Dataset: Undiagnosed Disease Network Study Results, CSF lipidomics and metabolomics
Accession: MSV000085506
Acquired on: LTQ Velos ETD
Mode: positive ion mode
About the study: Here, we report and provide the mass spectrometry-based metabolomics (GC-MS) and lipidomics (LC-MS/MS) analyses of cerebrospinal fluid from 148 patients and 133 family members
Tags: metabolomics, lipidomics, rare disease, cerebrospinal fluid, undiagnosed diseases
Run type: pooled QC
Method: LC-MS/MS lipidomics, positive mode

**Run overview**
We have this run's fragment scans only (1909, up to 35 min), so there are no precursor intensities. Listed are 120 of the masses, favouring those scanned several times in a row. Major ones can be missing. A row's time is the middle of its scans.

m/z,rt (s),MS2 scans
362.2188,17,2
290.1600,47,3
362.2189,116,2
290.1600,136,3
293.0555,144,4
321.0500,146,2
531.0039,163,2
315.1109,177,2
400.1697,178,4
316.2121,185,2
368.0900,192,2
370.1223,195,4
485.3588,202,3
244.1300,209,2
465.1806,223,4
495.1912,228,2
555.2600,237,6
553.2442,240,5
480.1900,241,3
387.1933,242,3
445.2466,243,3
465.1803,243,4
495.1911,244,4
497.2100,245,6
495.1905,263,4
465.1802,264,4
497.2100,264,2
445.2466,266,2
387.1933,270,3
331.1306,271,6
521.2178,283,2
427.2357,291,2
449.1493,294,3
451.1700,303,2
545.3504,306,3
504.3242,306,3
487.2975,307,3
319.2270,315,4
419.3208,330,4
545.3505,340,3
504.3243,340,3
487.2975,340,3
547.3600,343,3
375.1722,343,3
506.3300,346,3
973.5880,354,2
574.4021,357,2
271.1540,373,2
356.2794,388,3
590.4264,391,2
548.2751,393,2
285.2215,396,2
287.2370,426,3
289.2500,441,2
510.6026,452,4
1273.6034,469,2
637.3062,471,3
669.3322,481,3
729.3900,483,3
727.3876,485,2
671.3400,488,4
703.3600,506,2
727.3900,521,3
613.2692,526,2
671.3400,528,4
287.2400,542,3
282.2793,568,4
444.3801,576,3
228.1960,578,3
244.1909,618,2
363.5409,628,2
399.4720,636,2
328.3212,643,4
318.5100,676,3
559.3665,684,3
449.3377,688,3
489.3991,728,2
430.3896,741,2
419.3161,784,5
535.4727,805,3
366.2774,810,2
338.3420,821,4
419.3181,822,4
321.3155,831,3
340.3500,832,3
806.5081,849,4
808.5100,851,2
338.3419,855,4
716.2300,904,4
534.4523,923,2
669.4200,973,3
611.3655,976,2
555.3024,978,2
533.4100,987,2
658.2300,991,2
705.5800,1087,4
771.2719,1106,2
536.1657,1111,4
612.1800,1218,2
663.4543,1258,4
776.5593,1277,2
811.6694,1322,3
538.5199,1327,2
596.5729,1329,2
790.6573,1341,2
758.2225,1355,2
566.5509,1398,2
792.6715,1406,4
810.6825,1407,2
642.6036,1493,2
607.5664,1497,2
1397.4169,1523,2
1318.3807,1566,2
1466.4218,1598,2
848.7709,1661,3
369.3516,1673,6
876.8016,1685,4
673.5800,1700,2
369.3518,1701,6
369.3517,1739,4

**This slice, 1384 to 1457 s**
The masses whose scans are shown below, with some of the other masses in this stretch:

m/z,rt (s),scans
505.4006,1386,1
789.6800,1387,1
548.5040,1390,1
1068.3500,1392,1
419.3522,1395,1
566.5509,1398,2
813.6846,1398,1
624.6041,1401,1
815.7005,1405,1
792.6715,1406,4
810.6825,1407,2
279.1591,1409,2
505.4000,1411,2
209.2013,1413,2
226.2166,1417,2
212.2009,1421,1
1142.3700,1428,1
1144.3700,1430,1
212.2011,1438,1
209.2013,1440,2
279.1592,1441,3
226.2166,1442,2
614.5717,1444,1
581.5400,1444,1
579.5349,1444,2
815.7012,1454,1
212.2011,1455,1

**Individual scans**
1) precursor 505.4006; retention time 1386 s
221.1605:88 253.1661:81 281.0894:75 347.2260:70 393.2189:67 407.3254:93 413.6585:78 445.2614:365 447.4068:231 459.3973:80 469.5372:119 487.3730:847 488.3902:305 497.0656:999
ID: Ion formula probably C30H53N2O4+. A better scan would help confirm this.

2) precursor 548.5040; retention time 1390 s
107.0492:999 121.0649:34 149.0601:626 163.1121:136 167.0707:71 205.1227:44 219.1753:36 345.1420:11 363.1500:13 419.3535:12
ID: [M+NH4]+ of C35H62O3; probably Irganox 1076, CCCCCCCCCCCCCCCCCCOC(=O)CCc1cc(C(C)(C)C)c(O)c(C(C)(C)C)c1 or a near isomer. Confidence 0.82. Likely class: Fatty Acyls.
Fragment ions: 205.1227: C13H17O2+; 167.0707: C9H11O3+; 163.1121: C11H15O+; 149.0601: C9H9O2+; 107.0492: C7H7O+

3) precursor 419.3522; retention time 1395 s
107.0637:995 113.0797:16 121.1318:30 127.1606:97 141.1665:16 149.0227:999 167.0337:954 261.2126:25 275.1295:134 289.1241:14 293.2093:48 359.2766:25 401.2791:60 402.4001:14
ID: Ion formula probably C27H47O3+. A better scan would help confirm this. Much of the strong signal is not assigned to this ion.

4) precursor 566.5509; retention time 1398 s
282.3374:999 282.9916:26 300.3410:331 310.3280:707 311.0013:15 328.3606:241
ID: Ion formula probably C36H72NO3+. A better scan would help confirm this. Much of the strong signal is not assigned to this ion.

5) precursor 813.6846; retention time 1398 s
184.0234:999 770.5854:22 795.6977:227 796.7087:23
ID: Ion formula probably C47H94N2O6P+. A better scan would help confirm this.

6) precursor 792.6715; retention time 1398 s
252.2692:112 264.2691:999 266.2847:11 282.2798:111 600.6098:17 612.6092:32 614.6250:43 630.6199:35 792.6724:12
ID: Likely the lipid HexCer 42:2;O2 (C48H91NO8, [M+H-H2O]+). Confidence 0.73.
Fragment ions: 792.6724: precursor; 614.6250: C42H80NO+ (C6H10O6 lost); 282.2798: C18H36NO+; 264.2691: C18H34N+; 252.2692: C17H34N+

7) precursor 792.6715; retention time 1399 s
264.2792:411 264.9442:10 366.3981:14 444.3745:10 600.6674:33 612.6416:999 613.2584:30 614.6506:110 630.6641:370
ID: Ion formula probably C48H90NO7+. A better scan would help confirm this.

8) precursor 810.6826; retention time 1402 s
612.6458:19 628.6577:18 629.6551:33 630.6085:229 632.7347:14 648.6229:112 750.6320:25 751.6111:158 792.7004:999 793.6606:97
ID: Ion formula probably C48H92NO8+. A better scan would help confirm this. Much of the strong signal is not assigned to this ion.

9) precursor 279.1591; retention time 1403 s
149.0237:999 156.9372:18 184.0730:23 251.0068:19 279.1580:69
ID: Likely formula C16H22O4 ([M+H]+, ion C16H23O4+). Confidence 0.78. Likely class: Benzene and substituted derivatives.
Candidates for C16H22O4 [M+H]+, with the chance of each: Dibutyl phthalate, CCCCOC(=O)c1ccccc1C(=O)OCCCC 0.30; Octyl hydrogen phthalate, CCCCCCCCOC(=O)c1ccccc1C(=O)O 0.04; Diisobutyl phthalate, CC(C)COC(=O)c1ccccc1C(=O)OCC(C)C 0.04; not listed 0.62
Fragment ions: 279.1580: precursor; 149.0237: C8H5O3+ (C8H18O lost)

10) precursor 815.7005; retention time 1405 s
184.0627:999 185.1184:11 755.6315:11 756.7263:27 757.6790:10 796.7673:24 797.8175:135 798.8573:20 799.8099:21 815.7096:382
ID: Ion formula probably C47H96N2O6P+.

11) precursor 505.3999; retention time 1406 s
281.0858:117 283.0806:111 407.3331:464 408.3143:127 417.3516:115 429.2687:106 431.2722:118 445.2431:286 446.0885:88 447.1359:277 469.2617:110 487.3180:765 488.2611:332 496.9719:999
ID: Ion formula probably C30H53N2O4+. A better scan would help confirm this.

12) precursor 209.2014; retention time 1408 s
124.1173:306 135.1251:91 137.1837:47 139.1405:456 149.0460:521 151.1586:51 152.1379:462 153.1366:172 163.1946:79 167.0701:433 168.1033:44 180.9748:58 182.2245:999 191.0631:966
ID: The ion is C13H25N2+. A better scan would help confirm this.

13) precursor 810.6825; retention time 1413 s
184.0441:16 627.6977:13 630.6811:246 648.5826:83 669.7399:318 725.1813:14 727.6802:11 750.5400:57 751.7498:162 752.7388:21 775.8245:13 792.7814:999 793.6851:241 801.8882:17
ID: Ion formula probably C48H92NO8+. Much of the strong signal is not assigned to this ion.

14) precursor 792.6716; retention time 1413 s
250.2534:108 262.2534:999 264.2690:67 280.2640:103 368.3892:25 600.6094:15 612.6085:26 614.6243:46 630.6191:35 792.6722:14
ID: A weak lead: HexCer 42:2;O2, C48H91NO8, [M+H-H2O]+. Confidence 0.61.
Fragment ions: 792.6722: precursor; 614.6243: C42H80NO+ (C6H10O6 lost); 280.2640: C18H34NO+; 264.2690: C18H34N+; 262.2534: C18H32N+; 250.2534: C17H32N+

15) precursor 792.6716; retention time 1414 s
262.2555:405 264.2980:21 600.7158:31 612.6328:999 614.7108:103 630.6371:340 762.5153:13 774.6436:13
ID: Ion formula probably C48H90NO7+.

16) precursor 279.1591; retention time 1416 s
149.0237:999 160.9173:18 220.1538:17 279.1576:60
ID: Likely formula C16H22O4 ([M+H]+, ion C16H23O4+). Confidence 0.82. Likely class: Benzene and substituted derivatives.
Candidates for C16H22O4 [M+H]+, with the chance of each: Dibutyl phthalate, CCCCOC(=O)c1ccccc1C(=O)OCCCC 0.30; Octyl hydrogen phthalate, CCCCCCCCOC(=O)c1ccccc1C(=O)O 0.06; Diisobutyl phthalate, CC(C)COC(=O)c1ccccc1C(=O)OCC(C)C 0.06; not listed 0.58
Fragment ions: 279.1576: precursor; 149.0237: C8H5O3+ (C8H18O lost)

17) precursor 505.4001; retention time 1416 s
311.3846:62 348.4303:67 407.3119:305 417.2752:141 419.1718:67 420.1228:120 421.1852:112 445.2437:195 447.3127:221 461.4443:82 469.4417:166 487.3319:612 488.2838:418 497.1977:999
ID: Ion formula probably C30H53N2O4+. A better scan would help confirm this.

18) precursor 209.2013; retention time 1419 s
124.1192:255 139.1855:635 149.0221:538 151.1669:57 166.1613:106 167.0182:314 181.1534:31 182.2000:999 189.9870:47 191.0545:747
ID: The ion is C13H25N2+. A better scan would help confirm this.

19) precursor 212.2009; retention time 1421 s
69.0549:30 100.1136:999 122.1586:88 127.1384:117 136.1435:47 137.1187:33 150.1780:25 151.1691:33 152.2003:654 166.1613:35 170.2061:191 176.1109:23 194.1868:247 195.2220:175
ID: Ion formula probably C13H26NO+. A better scan would help confirm this.

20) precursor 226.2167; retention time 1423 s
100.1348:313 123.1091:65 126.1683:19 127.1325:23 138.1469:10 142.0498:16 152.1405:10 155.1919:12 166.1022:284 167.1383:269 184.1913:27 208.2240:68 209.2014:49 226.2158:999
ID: Ion formula probably C14H28NO+. A better scan would help confirm this.

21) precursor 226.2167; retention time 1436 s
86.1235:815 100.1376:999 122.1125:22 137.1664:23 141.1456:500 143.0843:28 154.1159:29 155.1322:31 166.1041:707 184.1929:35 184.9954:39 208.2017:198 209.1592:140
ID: Ion formula probably C14H28NO+. A better scan would help confirm this.

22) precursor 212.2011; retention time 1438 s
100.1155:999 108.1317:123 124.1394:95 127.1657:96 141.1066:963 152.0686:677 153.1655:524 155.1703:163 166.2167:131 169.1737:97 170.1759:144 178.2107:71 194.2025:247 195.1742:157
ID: Ion formula probably C13H26NO+.

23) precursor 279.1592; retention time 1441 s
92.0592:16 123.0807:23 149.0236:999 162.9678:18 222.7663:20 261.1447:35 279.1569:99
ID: [M+H]+ of C16H22O4; a weak lead is Dibutyl phthalate, CCCCOC(=O)c1ccccc1C(=O)OCCCC or something close to it. Confidence 0.52. Likely class: Benzene and substituted derivatives.
Fragment ions: 279.1569: precursor; 149.0236: C8H5O3+ (C8H18O lost)

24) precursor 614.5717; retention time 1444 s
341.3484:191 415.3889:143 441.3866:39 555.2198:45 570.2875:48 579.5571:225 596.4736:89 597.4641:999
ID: Ion formula probably C37H76NO5+. A better scan would help confirm this.

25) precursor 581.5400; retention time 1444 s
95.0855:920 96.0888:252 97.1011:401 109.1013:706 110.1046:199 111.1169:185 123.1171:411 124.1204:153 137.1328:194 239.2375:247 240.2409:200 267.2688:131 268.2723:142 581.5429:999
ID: By mass alone: 137.1328 C10H17+, 123.1171 C9H15+, 111.1169 C8H15+, 109.1013 C8H13+, 97.1011 C7H13+, 95.0855 C7H11+. Ranked ion formulas (unconfirmed): C39H69N2O+ 0.08.

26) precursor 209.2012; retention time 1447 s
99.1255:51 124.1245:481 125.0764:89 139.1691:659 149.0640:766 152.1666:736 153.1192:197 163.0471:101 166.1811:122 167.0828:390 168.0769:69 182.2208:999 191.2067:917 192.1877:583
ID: The ion is C13H25N2+. A better scan would help confirm this.

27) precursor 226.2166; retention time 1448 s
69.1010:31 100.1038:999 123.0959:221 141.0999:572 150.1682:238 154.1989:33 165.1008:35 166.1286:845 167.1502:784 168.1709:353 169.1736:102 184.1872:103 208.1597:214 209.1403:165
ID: Ion formula probably C14H28NO+. A better scan would help confirm this.

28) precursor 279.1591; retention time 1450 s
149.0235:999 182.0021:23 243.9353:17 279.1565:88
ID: Likely formula C16H22O4 ([M+H]+, ion C16H23O4+). Confidence 0.82. Likely class: Benzene and substituted derivatives.
Candidates for C16H22O4 [M+H]+, with the chance of each: Dibutyl phthalate, CCCCOC(=O)c1ccccc1C(=O)OCCCC 0.30; Octyl hydrogen phthalate, CCCCCCCCOC(=O)c1ccccc1C(=O)O 0.06; Diisobutyl phthalate, CC(C)COC(=O)c1ccccc1C(=O)OCC(C)C 0.06; not listed 0.58
Fragment ions: 279.1565: precursor; 149.0235: C8H5O3+ (C8H18O lost)

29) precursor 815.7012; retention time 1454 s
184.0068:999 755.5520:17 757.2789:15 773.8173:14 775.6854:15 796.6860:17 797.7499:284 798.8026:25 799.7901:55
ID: Ion formula probably C47H96N2O6P+. A better scan would help confirm this.

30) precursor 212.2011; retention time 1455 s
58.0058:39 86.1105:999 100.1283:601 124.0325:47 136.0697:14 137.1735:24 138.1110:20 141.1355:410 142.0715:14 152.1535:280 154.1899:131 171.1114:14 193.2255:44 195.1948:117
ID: Ion formula probably C13H26NO+. Much of the strong signal is not assigned to this ion.

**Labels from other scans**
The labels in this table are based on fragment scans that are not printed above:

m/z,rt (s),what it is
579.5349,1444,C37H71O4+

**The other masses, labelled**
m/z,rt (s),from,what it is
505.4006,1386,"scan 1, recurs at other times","tentatively C30H53N2O4+ (perhaps background, or a peak's tail)"
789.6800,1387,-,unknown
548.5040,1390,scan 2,"likely Irganox 1076 or an isomer, C35H62O3 [M+NH4]+, usually a lab contaminant"
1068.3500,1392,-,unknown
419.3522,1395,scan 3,tentatively C27H47O3+ (the spectrum may be mixed)
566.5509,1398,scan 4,tentatively C36H72NO3+ (the spectrum may be mixed)
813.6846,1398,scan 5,tentatively C47H94N2O6P+
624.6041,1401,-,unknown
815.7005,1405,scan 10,tentatively C47H96N2O6P+
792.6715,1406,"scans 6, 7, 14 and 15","likely HexCer 42:2;O2, C48H91NO8 [M+H-H2O]+"
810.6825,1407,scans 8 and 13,tentatively C48H92NO8+ (the spectrum may be mixed)
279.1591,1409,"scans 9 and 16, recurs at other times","probably C16H22O4 [M+H]+ (perhaps background, or a peak's tail)"
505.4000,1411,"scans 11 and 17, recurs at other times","tentatively C30H53N2O4+ (perhaps background, or a peak's tail)"
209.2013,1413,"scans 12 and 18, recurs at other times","probably C13H25N2+ (perhaps background, or a peak's tail)"
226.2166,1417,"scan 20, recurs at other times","tentatively C14H28NO+ (perhaps background, or a peak's tail)"
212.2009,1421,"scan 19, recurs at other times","tentatively C13H26NO+ (perhaps background, or a peak's tail)"
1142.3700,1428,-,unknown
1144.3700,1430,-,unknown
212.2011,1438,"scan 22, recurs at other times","tentatively C13H26NO+ (perhaps background, or a peak's tail)"
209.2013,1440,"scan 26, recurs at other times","probably C13H25N2+ (perhaps background, or a peak's tail)"
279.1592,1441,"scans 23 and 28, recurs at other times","tentatively Dibutyl phthalate or an isomer, C16H22O4 [M+H]+, usually a lab contaminant (perhaps background, or a peak's tail)"
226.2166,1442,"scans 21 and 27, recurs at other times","tentatively C14H28NO+ (perhaps background, or a peak's tail)"
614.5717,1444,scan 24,tentatively C37H76NO5+
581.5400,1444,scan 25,unknown
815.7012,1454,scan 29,tentatively C47H96N2O6P+
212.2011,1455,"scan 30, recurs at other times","tentatively C13H26NO+ (the spectrum may be mixed) (perhaps background, or a peak's tail)"